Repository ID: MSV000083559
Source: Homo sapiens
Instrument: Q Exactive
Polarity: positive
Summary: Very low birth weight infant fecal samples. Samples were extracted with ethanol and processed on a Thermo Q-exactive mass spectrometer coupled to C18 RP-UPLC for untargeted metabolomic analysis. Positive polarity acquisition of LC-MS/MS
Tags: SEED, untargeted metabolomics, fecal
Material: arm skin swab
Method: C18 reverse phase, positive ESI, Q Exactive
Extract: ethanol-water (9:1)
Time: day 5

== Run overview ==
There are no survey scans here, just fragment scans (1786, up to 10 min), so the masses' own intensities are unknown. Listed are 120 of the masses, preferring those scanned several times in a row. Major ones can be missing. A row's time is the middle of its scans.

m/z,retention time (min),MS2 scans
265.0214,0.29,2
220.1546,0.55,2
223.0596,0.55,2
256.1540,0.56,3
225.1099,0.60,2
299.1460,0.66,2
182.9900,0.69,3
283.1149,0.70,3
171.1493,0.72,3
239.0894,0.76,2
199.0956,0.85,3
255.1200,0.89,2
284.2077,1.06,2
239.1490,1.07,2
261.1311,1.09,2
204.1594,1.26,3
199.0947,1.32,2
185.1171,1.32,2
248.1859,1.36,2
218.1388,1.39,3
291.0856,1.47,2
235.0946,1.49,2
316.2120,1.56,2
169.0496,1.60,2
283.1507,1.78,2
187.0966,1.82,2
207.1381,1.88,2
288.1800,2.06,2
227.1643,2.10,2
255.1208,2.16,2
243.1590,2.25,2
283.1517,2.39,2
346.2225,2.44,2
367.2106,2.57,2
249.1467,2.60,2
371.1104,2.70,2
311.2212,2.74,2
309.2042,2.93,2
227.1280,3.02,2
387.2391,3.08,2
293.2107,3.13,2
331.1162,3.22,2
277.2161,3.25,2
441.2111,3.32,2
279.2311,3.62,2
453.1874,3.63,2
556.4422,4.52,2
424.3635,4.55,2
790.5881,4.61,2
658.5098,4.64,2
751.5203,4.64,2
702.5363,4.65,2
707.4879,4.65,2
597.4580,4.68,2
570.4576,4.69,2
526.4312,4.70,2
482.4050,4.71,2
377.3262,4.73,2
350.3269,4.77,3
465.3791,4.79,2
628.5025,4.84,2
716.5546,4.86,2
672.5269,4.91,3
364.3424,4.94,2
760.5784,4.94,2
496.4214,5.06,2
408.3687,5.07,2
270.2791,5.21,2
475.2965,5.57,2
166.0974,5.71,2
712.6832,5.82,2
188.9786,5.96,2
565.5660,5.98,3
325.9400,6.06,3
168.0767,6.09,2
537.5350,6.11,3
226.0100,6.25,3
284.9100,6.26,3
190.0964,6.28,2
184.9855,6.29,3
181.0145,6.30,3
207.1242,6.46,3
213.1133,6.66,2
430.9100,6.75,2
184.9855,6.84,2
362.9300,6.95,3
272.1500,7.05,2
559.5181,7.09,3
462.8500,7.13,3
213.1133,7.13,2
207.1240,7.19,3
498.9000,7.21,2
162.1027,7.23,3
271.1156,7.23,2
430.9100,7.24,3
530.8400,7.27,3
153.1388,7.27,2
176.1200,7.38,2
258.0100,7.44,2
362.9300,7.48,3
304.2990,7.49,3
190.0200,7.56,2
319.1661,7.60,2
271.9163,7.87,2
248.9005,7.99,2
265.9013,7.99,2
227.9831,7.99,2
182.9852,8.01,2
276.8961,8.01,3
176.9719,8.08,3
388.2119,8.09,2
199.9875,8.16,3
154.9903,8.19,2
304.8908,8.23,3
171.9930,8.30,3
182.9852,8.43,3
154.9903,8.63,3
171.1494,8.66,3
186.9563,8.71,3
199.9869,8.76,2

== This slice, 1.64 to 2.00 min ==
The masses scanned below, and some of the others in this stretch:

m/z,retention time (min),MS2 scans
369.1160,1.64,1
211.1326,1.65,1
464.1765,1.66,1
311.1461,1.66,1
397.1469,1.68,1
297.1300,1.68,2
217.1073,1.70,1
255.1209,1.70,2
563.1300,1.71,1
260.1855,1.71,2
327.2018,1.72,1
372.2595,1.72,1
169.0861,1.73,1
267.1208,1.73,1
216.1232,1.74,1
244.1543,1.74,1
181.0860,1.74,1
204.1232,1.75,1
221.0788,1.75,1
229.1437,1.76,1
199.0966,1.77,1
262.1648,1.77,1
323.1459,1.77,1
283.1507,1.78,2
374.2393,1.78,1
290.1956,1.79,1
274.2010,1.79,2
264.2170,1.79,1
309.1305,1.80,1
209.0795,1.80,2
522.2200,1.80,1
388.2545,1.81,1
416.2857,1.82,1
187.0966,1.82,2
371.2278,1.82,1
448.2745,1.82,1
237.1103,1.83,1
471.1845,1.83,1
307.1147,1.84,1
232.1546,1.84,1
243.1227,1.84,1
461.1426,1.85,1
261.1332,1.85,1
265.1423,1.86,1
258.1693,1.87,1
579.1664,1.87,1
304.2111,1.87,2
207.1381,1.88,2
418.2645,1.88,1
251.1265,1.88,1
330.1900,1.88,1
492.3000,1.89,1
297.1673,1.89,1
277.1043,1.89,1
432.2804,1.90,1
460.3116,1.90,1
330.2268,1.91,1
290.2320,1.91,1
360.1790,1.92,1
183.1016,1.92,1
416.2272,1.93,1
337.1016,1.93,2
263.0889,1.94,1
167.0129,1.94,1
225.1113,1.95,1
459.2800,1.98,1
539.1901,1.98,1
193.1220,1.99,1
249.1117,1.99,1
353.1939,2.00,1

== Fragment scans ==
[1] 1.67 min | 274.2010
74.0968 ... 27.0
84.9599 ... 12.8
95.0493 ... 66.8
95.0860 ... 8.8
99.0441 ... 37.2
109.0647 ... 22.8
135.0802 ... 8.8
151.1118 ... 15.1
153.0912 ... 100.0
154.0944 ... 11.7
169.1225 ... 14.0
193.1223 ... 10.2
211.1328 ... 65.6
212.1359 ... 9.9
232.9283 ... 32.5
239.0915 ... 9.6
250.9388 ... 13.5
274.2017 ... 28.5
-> Best ion formula, uncertain: C14H28NO4+. Estimated probability 0.81.
Peak formulas, by exact mass:
95.0493 C6H7O+
95.0860 C7H11+ (loss of C7H17NO4)
99.0441 C5H7O2+ (loss of C9H21NO2)
109.0647 C7H9O+
135.0802 C9H11O+
169.1225 C10H17O2+ (loss of C4H11NO2)
193.1223 C12H17O2+
211.1328 C12H19O3+
274.2017 C14H28NO4+ precursor

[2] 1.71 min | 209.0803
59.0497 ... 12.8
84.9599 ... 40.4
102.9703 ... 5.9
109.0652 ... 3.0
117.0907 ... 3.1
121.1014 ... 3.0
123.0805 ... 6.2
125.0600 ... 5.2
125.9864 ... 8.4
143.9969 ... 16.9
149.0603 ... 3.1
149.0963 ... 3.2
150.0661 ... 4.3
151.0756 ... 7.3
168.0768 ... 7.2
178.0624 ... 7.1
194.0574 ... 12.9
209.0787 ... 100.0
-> Losses from the precursor: C3H2O3 to 123.0805. Small ions: 121.1014 C9H13+, 59.0497 C3H7O+.

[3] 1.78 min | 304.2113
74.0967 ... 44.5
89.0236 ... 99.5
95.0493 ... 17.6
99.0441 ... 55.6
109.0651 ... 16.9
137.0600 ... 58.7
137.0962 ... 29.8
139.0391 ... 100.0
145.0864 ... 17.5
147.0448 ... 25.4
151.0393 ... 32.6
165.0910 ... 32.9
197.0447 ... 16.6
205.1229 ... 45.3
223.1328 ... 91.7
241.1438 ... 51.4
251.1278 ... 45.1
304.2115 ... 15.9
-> Best ion formula, uncertain: C15H30NO5+. This ion alone may not settle the call. Estimated probability 0.65.
Peak formulas, by exact mass:
74.0967 C4H12N+
89.0236 C3H5O3+
95.0493 C6H7O+
99.0441 C5H7O2+
109.0651 C7H9O+
137.0600 C8H9O2+
137.0962 C9H13O+
139.0391 C7H7O3+
145.0864 C7H13O3+ (loss of C8H17NO2)
147.0448 C9H7O2+
151.0393 C8H7O3+
165.0910 C10H13O2+
205.1229 C13H17O2+
223.1328 C13H19O3+
241.1438 C13H21O4+
304.2115 C15H30NO5+ precursor

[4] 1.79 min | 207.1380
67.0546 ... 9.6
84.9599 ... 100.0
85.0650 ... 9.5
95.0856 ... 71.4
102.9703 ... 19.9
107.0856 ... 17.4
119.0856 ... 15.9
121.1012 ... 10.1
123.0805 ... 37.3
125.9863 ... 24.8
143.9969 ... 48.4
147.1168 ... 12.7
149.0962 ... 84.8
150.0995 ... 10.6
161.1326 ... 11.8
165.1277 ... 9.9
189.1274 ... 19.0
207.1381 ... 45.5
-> Ion formula C13H19O2+; adduct and structure open. Estimated probability 1.00.
Peak formulas, by exact mass:
67.0546 C5H7+ (loss of C8H12O2)
85.0650 C5H9O+ (loss of C8H10O)
95.0856 C7H11+ (loss of C6H8O2)
107.0856 C8H11+ (loss of C5H8O2)
119.0856 C9H11+ (loss of C4H8O2)
121.1012 C9H13+ (loss of C4H6O2)
123.0805 C8H11O+ (loss of C5H8O)
147.1168 C11H15+ (loss of C2H4O2)
149.0962 C10H13O+ (loss of C3H6O)
161.1326 C12H17+ (loss of CH2O2)
165.1277 C11H17O+ (loss of C2H2O)
189.1274 C13H17O+ (loss of H2O)
207.1381 C13H19O2+ precursor

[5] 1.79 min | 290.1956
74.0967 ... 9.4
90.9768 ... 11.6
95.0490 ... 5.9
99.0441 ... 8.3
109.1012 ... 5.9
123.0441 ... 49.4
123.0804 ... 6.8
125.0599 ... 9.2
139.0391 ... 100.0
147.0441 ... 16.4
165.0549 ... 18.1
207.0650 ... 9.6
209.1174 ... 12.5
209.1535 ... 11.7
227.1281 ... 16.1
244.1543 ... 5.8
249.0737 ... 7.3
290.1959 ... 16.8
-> Best ion formula, uncertain: C14H28NO5+. A better scan would help confirm this. Estimated probability 0.73.
Peak formulas, by exact mass:
74.0967 C4H12N+
95.0490 C6H7O+
99.0441 C5H7O2+ (loss of C9H21NO3)
109.1012 C8H13+ (loss of C6H15NO5)
123.0441 C7H7O2+
123.0804 C8H11O+
125.0599 C7H9O2+
139.0391 C7H7O3+
147.0441 C9H7O2+
209.1174 C12H17O3+
209.1535 C13H21O2+
227.1281 C12H19O4+
244.1543 C12H22NO4+ (loss of C2H6O)
290.1959 C14H28NO5+ precursor

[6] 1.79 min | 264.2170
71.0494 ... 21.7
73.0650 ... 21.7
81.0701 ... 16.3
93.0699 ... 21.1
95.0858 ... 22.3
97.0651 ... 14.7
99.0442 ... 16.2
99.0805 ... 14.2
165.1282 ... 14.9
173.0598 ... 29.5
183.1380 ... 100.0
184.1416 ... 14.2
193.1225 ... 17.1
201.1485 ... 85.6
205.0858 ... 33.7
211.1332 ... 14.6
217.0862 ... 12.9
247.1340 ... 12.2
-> C13H30NO4+; most likely C13H26O4 as [M+NH4]+. No structure assigned. Estimated probability 0.74.
Peak formulas, by exact mass:
71.0494 C4H7O+
73.0650 C4H9O+ (loss of C9H21NO3)
81.0701 C6H9+
93.0699 C7H9+
95.0858 C7H11+
97.0651 C6H9O+
99.0442 C5H7O2+
99.0805 C6H11O+
165.1282 C11H17O+
183.1380 C11H19O2+
201.1485 C11H21O3+

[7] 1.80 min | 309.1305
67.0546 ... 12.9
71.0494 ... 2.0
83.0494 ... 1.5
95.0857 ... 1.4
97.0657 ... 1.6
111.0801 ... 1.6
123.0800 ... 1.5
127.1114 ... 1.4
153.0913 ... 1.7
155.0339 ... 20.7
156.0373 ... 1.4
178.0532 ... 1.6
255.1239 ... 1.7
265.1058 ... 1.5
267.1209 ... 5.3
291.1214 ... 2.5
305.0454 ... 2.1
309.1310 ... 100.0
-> C14H22NaO6+; most likely C14H22O6 as [M+Na]+. No structure assigned. A better scan would help confirm this. Estimated probability 0.91.
Peak formulas, by exact mass:
67.0546 C5H7+
71.0494 C4H7O+
83.0494 C5H7O+
95.0857 C7H11+
97.0657 C6H9O+
111.0801 C7H11O+ (loss of C7H11NaO5)
123.0800 C8H11O+ (loss of C6H11NaO5)
127.1114 C8H15O+ (loss of C6H7NaO5)
153.0913 C9H13O2+ (loss of C5H9NaO4)
155.0339 C7H7O4+ (loss of C7H15NaO2)
255.1239 C13H19O5+ (loss of CH3NaO)
267.1209 C12H20NaO5+ (loss of C2H2O)
291.1214 C14H20NaO5+ (loss of H2O)
309.1310 C14H22NaO6+ precursor

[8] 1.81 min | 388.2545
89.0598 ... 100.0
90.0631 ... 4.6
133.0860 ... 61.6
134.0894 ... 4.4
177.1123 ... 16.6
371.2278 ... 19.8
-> [M+NH4]+ of C16H34O9, probably Octaethylene glycol, OCCOCCOCCOCCOCCOCCOCCOCCO. Estimated probability 0.89. Class: Organooxygen compounds.
Chance of each structure for C16H34O9 [M+NH4]+:
Octaethylene glycol, OCCOCCOCCOCCOCCOCCOCCOCCO (0.89)
none of these (0.11)
Peak formulas, by exact mass:
89.0598 C4H9O2+
133.0860 C6H13O3+
177.1123 C8H17O4+
371.2278 C16H35O9+ (loss of NH3)

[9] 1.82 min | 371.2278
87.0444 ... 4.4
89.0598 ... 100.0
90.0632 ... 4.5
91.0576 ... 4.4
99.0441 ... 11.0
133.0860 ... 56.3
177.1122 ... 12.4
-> Elutes with scan 8, and together they fit one molecule, C16H34O9, as [M+NH4]+ there and [M+H]+ here. Best structure, with high confidence: Octaethylene glycol, OCCOCCOCCOCCOCCOCCOCCOCCO (C16H34O9, [M+H]+). Estimated probability 0.91. Class: Organooxygen compounds.
Chance of each structure for C16H34O9 [M+H]+:
Octaethylene glycol, OCCOCCOCCOCCOCCOCCOCCOCCO (0.91)
none of these (0.09)
Peak formulas, by exact mass:
87.0444 C4H7O2+
89.0598 C4H9O2+
99.0441 C5H7O2+
133.0860 C6H13O3+
177.1122 C8H17O4+ (loss of C8H18O5)

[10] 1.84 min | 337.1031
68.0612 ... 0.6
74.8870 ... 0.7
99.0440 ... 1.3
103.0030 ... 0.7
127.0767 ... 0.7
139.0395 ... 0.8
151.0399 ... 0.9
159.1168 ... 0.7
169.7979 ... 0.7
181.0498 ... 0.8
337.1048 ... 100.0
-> [M+Na]+ of C18H18O5; best candidate, uncertain: Diethylene glycol dibenzoate, O=C(OCCOCCOC(=O)c1ccccc1)c1ccccc1. This ion alone may not settle the call. Estimated probability 0.69.
Peak formulas, by exact mass:
99.0440 C5H7O2+
103.0030 C3H3O4+
139.0395 C7H7O3+ (loss of C11H11NaO2)
151.0399 C8H7O3+ (loss of C10H11NaO2)
159.1168 C12H15+ (loss of C6H3NaO5)
181.0498 C9H9O4+ (loss of C9H9NaO)
337.1048 C18H18NaO5+ precursor

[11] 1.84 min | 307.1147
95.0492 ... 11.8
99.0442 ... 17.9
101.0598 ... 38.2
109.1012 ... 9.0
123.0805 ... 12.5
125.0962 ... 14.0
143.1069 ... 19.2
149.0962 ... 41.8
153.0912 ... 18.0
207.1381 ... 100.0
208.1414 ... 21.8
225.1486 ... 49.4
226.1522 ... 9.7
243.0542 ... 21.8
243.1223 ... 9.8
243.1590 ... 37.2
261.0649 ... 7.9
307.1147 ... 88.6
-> C14H20NaO6+; most likely C14H20O6 as [M+Na]+. No structure assigned. This ion alone may not settle the call. Estimated probability 0.80.
Peak formulas, by exact mass:
95.0492 C6H7O+
99.0442 C5H7O2+
101.0598 C5H9O2+
109.1012 C8H13+ (loss of C6H7NaO6)
123.0805 C8H11O+ (loss of C6H9NaO5)
125.0962 C8H13O+ (loss of C6H7NaO5)
143.1069 C8H15O2+ (loss of C6H5NaO4)
149.0962 C10H13O+ (loss of C4H7NaO5)
153.0912 C9H13O2+ (loss of C5H7NaO4)
243.1223 C12H19O5+ (loss of C2HNaO)
307.1147 C14H20NaO6+ precursor

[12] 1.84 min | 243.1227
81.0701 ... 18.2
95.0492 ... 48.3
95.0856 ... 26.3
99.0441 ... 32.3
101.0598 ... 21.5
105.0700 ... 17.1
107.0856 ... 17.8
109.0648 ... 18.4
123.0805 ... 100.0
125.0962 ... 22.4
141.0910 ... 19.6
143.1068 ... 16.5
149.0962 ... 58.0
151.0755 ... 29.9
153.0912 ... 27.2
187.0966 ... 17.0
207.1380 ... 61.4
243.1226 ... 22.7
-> C12H19O5+; most likely C12H18O5 as [M+H]+. No structure assigned. Estimated probability 0.87.
Peak formulas, by exact mass:
81.0701 C6H9+ (loss of C6H10O5)
95.0492 C6H7O+ (loss of C6H12O4)
95.0856 C7H11+ (loss of C5H8O5)
99.0441 C5H7O2+ (loss of C7H12O3)
101.0598 C5H9O2+ (loss of C7H10O3)
105.0700 C8H9+ (loss of C4H10O5)
107.0856 C8H11+ (loss of C4H8O5)
109.0648 C7H9O+ (loss of C5H10O4)
123.0805 C8H11O+ (loss of C4H8O4)
125.0962 C8H13O+ (loss of C4H6O4)
141.0910 C8H13O2+ (loss of C4H6O3)
143.1068 C8H15O2+ (loss of C4H4O3)
149.0962 C10H13O+ (loss of C2H6O4)
151.0755 C9H11O2+ (loss of C3H8O3)
153.0912 C9H13O2+ (loss of C3H6O3)
187.0966 C9H15O4+ (loss of C3H4O)
243.1226 C12H19O5+ precursor

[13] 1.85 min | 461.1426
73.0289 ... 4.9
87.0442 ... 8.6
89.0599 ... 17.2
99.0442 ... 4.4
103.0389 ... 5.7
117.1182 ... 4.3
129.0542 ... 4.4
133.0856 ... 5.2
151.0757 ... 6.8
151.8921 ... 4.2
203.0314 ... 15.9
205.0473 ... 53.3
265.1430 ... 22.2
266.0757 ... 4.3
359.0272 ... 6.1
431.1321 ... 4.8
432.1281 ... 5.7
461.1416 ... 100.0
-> Best ion formula, uncertain: C21H26NaO10+. The call may need more than this one scan. Estimated probability 0.64.
Peak formulas, by exact mass:
73.0289 C3H5O2+
87.0442 C4H7O2+
89.0599 C4H9O2+
99.0442 C5H7O2+
103.0389 C4H7O3+
129.0542 C6H9O3+
133.0856 C6H13O3+
151.0757 C9H11O2+
203.0314 C9H8NaO4+
205.0473 C9H10NaO4+
431.1321 C20H24NaO9+ (loss of CH2O)
461.1416 C21H26NaO10+ precursor

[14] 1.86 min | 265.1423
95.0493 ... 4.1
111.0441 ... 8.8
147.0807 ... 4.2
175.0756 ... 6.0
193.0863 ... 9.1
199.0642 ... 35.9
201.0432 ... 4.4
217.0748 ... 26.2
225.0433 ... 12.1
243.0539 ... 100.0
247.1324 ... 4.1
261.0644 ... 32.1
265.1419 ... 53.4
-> Ion formula C15H21O4+; adduct and structure open. A better scan would help confirm this. Much of the strong signal is not assigned to this ion.

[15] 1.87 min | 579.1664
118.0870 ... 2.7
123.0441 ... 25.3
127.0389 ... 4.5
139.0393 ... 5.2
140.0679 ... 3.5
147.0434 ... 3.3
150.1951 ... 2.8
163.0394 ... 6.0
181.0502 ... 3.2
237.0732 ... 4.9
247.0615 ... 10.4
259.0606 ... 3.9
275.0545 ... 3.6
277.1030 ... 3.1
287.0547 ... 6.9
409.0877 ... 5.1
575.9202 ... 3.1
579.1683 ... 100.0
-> C25H32NaO14+; most likely C25H32O14 as [M+Na]+. No structure assigned. Estimated probability 0.75.
Chance of each structure for C25H32O14 [M+Na]+:
COc1cc(C(O)C(O)CO)ccc1OC1OC(COC(=O)c2cc(OC)c(O)c(OC)c2)C(O)C(O)C1O (in silico) (0.11)
none of these (0.89)
Peak formulas, by exact mass:
123.0441 C7H7O2+
127.0389 C6H7O3+
139.0393 C7H7O3+
147.0434 C9H7O2+
163.0394 C9H7O3+
181.0502 C9H9O4+
237.0732 C10H14NaO5+
247.0615 C13H11O5+
259.0606 C14H11O5+
579.1683 C25H32NaO14+ precursor

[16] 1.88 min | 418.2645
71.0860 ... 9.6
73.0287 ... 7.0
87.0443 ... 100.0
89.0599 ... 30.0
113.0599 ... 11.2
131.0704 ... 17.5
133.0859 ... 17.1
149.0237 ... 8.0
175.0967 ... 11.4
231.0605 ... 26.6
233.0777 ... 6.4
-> C17H40NO10+; most likely C17H36O10 as [M+NH4]+. No structure assigned. Estimated probability 0.74.
Chance of each structure for C17H36O10 [M+NH4]+:
COC(O)COCCOCCOCCOCCOCCOCCOCCO (0.16)
none of these (0.84)
Peak formulas, by exact mass:
71.0860 C5H11+
73.0287 C3H5O2+
87.0443 C4H7O2+
89.0599 C4H9O2+
113.0599 C6H9O2+
131.0704 C6H11O3+
133.0859 C6H13O3+
149.0237 C8H5O3+
175.0967 C8H15O4+

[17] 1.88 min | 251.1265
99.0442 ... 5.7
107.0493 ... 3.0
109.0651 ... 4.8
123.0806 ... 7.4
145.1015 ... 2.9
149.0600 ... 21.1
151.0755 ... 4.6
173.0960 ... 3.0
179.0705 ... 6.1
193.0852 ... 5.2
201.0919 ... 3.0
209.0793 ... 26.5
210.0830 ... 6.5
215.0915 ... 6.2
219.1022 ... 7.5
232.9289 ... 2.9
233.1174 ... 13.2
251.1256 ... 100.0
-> Losses from the precursor: C3H6 to 209.0793. Small ions: 145.1015 C11H13+.

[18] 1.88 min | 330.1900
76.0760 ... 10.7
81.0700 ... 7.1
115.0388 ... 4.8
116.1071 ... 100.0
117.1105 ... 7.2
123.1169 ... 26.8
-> Best ion formula, uncertain: C16H28NO6+. Estimated probability 0.56.
Peak formulas, by exact mass:
76.0760 C3H10NO+
81.0700 C6H9+
115.0388 C5H7O3+
116.1071 C6H14NO+
123.1169 C9H15+

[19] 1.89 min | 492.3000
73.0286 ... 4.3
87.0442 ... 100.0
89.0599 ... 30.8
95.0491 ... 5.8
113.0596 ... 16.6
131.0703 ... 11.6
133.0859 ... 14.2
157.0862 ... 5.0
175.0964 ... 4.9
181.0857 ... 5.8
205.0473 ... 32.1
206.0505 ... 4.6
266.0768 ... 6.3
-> [M+NH4]+ of C20H42O12; a weak lead is OCCOCCOCCOCCOCCOOCCOCCOCCOCCOCCO or something close to it. Estimated probability 0.52. Class: Organooxygen compounds.
Chance of each structure for C20H42O12 [M+NH4]+:
OCCOCCOCCOCCOCCOOCCOCCOCCOCCOCCO (0.19)
none of these (0.81)
Peak formulas, by exact mass:
73.0286 C3H5O2+
87.0442 C4H7O2+
89.0599 C4H9O2+
95.0491 C6H7O+
113.0596 C6H9O2+
131.0703 C6H11O3+
133.0859 C6H13O3+
157.0862 C8H13O3+
175.0964 C8H15O4+
181.0857 C10H13O3+

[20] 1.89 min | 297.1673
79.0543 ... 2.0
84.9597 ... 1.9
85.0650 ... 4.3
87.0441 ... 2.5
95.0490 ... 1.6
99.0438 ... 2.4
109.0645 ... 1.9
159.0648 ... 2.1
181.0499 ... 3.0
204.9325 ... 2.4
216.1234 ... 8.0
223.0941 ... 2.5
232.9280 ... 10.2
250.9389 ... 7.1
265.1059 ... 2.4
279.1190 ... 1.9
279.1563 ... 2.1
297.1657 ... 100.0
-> Best ion formula, uncertain: C14H26NaO5+.

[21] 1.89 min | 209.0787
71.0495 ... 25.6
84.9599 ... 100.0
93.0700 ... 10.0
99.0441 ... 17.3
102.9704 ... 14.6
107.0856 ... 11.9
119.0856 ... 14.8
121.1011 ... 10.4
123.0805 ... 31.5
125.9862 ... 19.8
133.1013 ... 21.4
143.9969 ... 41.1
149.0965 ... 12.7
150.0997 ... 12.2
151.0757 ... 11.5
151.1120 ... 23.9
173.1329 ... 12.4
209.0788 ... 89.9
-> Best ion formula, uncertain: C9H14NaO4+.

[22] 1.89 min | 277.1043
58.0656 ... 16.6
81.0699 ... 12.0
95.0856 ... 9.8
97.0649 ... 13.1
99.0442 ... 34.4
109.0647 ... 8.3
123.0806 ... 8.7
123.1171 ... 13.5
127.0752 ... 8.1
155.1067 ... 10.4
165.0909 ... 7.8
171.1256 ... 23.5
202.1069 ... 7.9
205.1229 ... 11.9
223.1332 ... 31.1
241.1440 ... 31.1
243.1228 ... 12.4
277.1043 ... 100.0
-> C13H18NaO5+; most likely C13H18O5 as [M+Na]+. No structure assigned. This ion alone may not settle the call. Estimated probability 0.84.
Peak formulas, by exact mass:
81.0699 C6H9+ (loss of C7H9NaO5)
95.0856 C7H11+ (loss of C6H7NaO5)
97.0649 C6H9O+ (loss of C7H9NaO4)
99.0442 C5H7O2+ (loss of C8H11NaO3)
109.0647 C7H9O+ (loss of C6H9NaO4)
123.0806 C8H11O+ (loss of C5H7NaO4)
123.1171 C9H15+ (loss of C4H3NaO5)
127.0752 C7H11O2+ (loss of C6H7NaO3)
155.1067 C9H15O2+ (loss of C4H3NaO3)
165.0909 C10H13O2+ (loss of C3H5NaO3)
277.1043 C13H18NaO5+ precursor

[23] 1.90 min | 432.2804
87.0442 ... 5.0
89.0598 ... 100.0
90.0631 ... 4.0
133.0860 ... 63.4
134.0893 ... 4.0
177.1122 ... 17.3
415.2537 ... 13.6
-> [M+NH4]+ of C18H38O10, probably Nonaethylene glycol, OCCOCCOCCOCCOCCOCCOCCOCCOCCO. Estimated probability 0.88. Class: Organooxygen compounds.
Chance of each structure for C18H38O10 [M+NH4]+:
Nonaethylene glycol, OCCOCCOCCOCCOCCOCCOCCOCCOCCO (0.88)
none of these (0.12)
Peak formulas, by exact mass:
87.0442 C4H7O2+
89.0598 C4H9O2+
133.0860 C6H13O3+
177.1122 C8H17O4+
415.2537 C18H39O10+ (loss of NH3)

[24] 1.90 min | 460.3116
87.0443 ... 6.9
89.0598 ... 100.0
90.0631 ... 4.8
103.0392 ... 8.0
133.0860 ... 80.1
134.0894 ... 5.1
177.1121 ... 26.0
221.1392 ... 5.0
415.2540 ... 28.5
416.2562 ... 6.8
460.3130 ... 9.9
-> [M+NH4]+ of C20H42O10; best candidate, uncertain: PEG-10EO, CCOCCOCCOCCOCCOCCOCCOCCOCCOCCO. Estimated probability 0.55. Class: Organooxygen compounds.
Chance of each structure for C20H42O10 [M+NH4]+:
PEG-10EO, CCOCCOCCOCCOCCOCCOCCOCCOCCOCCO (0.55)
none of these (0.45)
Peak formulas, by exact mass:
87.0443 C4H7O2+
89.0598 C4H9O2+
103.0392 C4H7O3+
133.0860 C6H13O3+
177.1121 C8H17O4+
221.1392 C10H21O5+
415.2540 C18H39O10+ (loss of C2H7N)
460.3130 C20H46NO10+ precursor

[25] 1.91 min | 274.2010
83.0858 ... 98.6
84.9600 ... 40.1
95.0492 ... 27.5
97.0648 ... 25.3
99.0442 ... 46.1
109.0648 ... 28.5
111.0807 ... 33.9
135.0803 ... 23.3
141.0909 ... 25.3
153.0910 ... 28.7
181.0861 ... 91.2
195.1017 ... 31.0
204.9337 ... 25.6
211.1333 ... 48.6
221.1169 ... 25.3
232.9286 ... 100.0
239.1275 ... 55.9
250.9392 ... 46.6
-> Best ion formula, uncertain: C14H28NO4+. Much of the strong signal is not assigned to this ion.

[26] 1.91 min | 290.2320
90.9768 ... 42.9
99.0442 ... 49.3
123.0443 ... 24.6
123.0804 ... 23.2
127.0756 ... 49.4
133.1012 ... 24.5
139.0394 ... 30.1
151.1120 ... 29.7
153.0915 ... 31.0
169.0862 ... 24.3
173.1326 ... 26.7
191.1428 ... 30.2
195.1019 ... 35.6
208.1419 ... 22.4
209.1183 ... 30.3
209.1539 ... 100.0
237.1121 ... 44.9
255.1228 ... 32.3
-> Best ion formula, uncertain: C15H32NO4+. Estimated probability 0.74.
Peak formulas, by exact mass:
99.0442 C5H7O2+
123.0443 C7H7O2+
123.0804 C8H11O+
127.0756 C7H11O2+
133.1012 C10H13+
151.1120 C10H15O+
153.0915 C9H13O2+
173.1326 C13H17+
191.1428 C13H19O+
209.1539 C13H21O2+

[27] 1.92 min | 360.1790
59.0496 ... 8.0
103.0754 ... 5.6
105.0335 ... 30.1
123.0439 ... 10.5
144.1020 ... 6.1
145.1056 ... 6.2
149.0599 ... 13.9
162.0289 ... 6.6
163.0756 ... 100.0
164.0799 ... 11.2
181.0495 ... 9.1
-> [M+NH4]+ of C20H22O5; best candidate, uncertain: Di(propylene glycol) dibenzoate, CC(COCC(C)OC(=O)c1ccccc1)OC(=O)c1ccccc1. Estimated probability 0.58.
Chance of each structure for C20H22O5 [M+NH4]+:
Di(propylene glycol) dibenzoate, CC(COCC(C)OC(=O)c1ccccc1)OC(=O)c1ccccc1 (0.58)
2-(2-benzoyloxypropoxy)propyl benzoate, CC(COC(=O)c1ccccc1)OCC(C)OC(=O)c1ccccc1 (0.14)
2-(1-benzoyloxypropan-2-yloxy)propyl benzoate, CC(COC(=O)c1ccccc1)OC(C)COC(=O)c1ccccc1 (0.06)
3-(3-benzoyloxypropoxy)propyl benzoate, O=C(OCCCOCCCOC(=O)c1ccccc1)c1ccccc1 (0.04)
none of these (0.18)
Peak formulas, by exact mass:
59.0496 C3H7O+
103.0754 C5H11O2+
105.0335 C7H5O+
123.0439 C7H7O2+
149.0599 C9H9O2+
163.0756 C10H11O2+ (loss of C10H15NO3)
181.0495 C9H9O4+ (loss of C11H17NO)

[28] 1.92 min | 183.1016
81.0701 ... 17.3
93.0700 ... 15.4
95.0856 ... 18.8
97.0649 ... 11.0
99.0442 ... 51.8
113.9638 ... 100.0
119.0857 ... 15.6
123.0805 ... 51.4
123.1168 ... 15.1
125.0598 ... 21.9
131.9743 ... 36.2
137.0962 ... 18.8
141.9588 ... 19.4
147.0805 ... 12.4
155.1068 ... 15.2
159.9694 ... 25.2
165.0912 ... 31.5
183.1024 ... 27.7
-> C10H15O3+; most likely C10H14O3 as [M+H]+. No structure assigned. Estimated probability 0.83.
Peak formulas, by exact mass:
81.0701 C6H9+ (loss of C4H6O3)
93.0700 C7H9+ (loss of C3H6O3)
95.0856 C7H11+ (loss of C3H4O3)
97.0649 C6H9O+ (loss of C4H6O2)
99.0442 C5H7O2+ (loss of C5H8O)
119.0857 C9H11+ (loss of CH2O2 + H2O)
123.0805 C8H11O+ (loss of C2H4O2)
125.0598 C7H9O2+ (loss of C3H6O)
137.0962 C9H13O+ (loss of CH2O2)
147.0805 C10H11O+ (loss of 2 H2O)
155.1068 C9H15O2+ (loss of CO)
165.0912 C10H13O2+ (loss of H2O)
183.1024 C10H15O3+ precursor

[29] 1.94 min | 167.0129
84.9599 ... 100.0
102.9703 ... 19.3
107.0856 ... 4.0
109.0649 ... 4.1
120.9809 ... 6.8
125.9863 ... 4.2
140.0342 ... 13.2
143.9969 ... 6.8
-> Reads as inorganic or metal-containing ion. Estimated probability 0.80.

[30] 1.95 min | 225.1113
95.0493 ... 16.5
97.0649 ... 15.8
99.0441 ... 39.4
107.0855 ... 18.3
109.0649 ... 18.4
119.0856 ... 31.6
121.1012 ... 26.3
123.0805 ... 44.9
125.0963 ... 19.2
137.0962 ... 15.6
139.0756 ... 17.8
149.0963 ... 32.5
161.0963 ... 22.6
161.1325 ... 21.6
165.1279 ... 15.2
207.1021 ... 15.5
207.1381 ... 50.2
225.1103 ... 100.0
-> Ion formula C12H17O4+; adduct and structure open. This ion alone may not settle the call. Estimated probability 0.96.
Peak formulas, by exact mass:
95.0493 C6H7O+ (loss of C6H10O3)
97.0649 C6H9O+ (loss of C6H8O3)
99.0441 C5H7O2+ (loss of C7H10O2)
107.0855 C8H11+ (loss of C4H6O4)
109.0649 C7H9O+ (loss of C5H8O3)
119.0856 C9H11+ (loss of C3H6O4)
121.1012 C9H13+ (loss of C3H4O4)
123.0805 C8H11O+ (loss of C4H6O3)
125.0963 C8H13O+ (loss of C4H4O3)
137.0962 C9H13O+ (loss of C3H4O3)
139.0756 C8H11O2+ (loss of C4H6O2)
149.0963 C10H13O+ (loss of C2H4O3)
161.0963 C11H13O+ (loss of CH2O2 + H2O)
207.1021 C12H15O3+ (loss of H2O)
225.1103 C12H17O4+ precursor

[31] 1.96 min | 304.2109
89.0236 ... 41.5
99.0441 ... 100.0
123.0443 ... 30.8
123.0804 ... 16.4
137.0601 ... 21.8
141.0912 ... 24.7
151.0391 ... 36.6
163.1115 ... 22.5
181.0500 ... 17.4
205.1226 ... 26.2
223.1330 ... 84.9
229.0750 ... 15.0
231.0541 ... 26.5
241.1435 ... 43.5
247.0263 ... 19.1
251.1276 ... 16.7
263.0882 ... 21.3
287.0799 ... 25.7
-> Small ions: 89.0236 C3H5O3+. Tentative formulas, best first: C15H30NO5+ 0.19.

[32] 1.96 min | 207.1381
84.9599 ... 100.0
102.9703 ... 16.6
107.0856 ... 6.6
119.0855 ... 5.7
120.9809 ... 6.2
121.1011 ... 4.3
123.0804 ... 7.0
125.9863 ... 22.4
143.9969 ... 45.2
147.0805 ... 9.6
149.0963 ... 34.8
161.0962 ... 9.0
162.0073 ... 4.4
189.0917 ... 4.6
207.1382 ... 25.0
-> C13H19O2+; most likely C13H18O2 as [M+H]+. No structure assigned. Much of the strong signal is not assigned to this ion.

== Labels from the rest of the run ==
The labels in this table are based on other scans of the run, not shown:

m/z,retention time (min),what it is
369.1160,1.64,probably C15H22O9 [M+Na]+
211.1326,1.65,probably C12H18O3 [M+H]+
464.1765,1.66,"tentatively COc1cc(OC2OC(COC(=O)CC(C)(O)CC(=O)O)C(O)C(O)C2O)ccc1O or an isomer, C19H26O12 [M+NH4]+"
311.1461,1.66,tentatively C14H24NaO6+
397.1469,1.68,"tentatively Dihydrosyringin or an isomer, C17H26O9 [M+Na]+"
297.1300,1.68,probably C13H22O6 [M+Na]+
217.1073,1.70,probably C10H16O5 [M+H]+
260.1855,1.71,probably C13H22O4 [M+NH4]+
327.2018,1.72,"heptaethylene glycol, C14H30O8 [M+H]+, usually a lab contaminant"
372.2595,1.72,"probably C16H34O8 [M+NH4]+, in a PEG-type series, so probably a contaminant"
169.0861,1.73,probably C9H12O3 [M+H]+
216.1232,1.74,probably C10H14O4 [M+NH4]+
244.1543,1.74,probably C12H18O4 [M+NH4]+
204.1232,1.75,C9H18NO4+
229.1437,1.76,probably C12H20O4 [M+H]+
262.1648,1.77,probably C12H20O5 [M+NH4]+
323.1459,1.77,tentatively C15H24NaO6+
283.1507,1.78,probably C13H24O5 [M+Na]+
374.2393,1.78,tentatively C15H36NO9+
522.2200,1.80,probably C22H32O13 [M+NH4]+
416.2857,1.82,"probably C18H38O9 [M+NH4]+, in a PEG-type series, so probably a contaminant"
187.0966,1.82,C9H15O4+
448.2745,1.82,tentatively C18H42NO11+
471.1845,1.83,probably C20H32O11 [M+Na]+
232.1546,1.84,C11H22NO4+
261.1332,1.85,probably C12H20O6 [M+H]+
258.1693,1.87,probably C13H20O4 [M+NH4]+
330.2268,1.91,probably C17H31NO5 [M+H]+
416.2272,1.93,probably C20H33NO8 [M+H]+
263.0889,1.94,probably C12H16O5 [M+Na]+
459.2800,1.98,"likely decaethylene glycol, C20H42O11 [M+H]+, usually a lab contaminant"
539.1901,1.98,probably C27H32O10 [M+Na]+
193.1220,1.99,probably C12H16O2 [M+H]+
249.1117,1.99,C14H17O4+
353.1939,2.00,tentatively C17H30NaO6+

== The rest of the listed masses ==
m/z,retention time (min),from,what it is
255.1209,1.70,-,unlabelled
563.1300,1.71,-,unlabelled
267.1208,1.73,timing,probably [M+Na]+ of the molecule that gives 262.1648 (C12H20O5)
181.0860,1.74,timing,probably [M+H-H2O]+ of the molecule that gives 216.1232 (C10H14O4)
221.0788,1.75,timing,probably [M+Na]+ of the molecule that gives 216.1232 (C10H14O4)
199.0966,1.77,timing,probably [M+H]+ of the molecule that gives 216.1232 (C10H14O4)
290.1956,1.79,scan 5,tentatively C14H28NO5+
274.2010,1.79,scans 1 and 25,tentatively C14H28NO4+
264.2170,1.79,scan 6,probably C13H26O4 [M+NH4]+
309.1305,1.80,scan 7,probably C14H22O6 [M+Na]+
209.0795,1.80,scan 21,tentatively C9H14NaO4+
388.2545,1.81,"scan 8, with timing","probably [M+NH4]+ of the molecule that gives 371.2278 (Octaethylene glycol), usually a lab contaminant"
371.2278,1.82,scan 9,"Octaethylene glycol, C16H34O9 [M+H]+, usually a lab contaminant"
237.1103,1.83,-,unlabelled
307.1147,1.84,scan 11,probably C14H20O6 [M+Na]+
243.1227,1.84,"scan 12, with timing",probably [M+H-H2O]+ of the molecule that gives 261.1332 (C12H20O6)
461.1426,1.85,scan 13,tentatively C21H26NaO10+
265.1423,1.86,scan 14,probably C15H21O4+ (the spectrum may be mixed)
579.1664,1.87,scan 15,probably C25H32O14 [M+Na]+
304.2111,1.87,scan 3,tentatively C15H30NO5+
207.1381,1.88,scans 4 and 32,probably C13H18O2 [M+H]+ (the spectrum may be mixed)
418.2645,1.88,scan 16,probably C17H36O10 [M+NH4]+
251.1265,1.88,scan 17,unlabelled
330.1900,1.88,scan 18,tentatively C16H28NO6+
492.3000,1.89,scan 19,"tentatively OCCOCCOCCOCCOCCOOCCOCCOCCOCCOCCO or an isomer, C20H42O12 [M+NH4]+, usually a lab contaminant"
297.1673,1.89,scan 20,tentatively C14H26NaO5+
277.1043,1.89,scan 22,probably C13H18O5 [M+Na]+
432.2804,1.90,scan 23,"likely Nonaethylene glycol, C18H38O10 [M+NH4]+, usually a lab contaminant"
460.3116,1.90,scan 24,"tentatively PEG-10EO, C20H42O10 [M+NH4]+, usually a lab contaminant"
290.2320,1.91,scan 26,tentatively C15H32NO4+
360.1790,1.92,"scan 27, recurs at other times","tentatively Di(propylene glycol) dibenzoate, C20H22O5 [M+NH4]+, usually a lab contaminant (perhaps background, or a peak's tail)"
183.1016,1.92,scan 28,probably C10H14O3 [M+H]+
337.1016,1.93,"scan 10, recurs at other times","tentatively Diethylene glycol dibenzoate, C18H18O5 [M+Na]+, usually a lab contaminant (perhaps background, or a peak's tail)"
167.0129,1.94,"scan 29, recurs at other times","probably an inorganic or metal-containing ion (perhaps background, or a peak's tail)"
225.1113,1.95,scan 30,probably C12H17O4+

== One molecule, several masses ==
- At 1.74 min, 4 masses probably come from one molecule, C10H14O4: 216.1232 [M+NH4]+, 199.0966 [M+H]+, 221.0788 [M+Na]+ and 181.0860 [M+H-H2O]+.
- At 1.77 min, 2 masses probably come from one molecule, C12H20O5: 262.1648 [M+NH4]+ and 267.1208 [M+Na]+.
- At 1.82 min, 2 masses probably come from one molecule, Octaethylene glycol (C16H34O9), usually a lab contaminant: 371.2278 [M+H]+ and 388.2545 [M+NH4]+.
- At 1.85 min, 2 masses probably come from one molecule, C12H20O6: 261.1332 [M+H]+ and 243.1227 [M+H-H2O]+.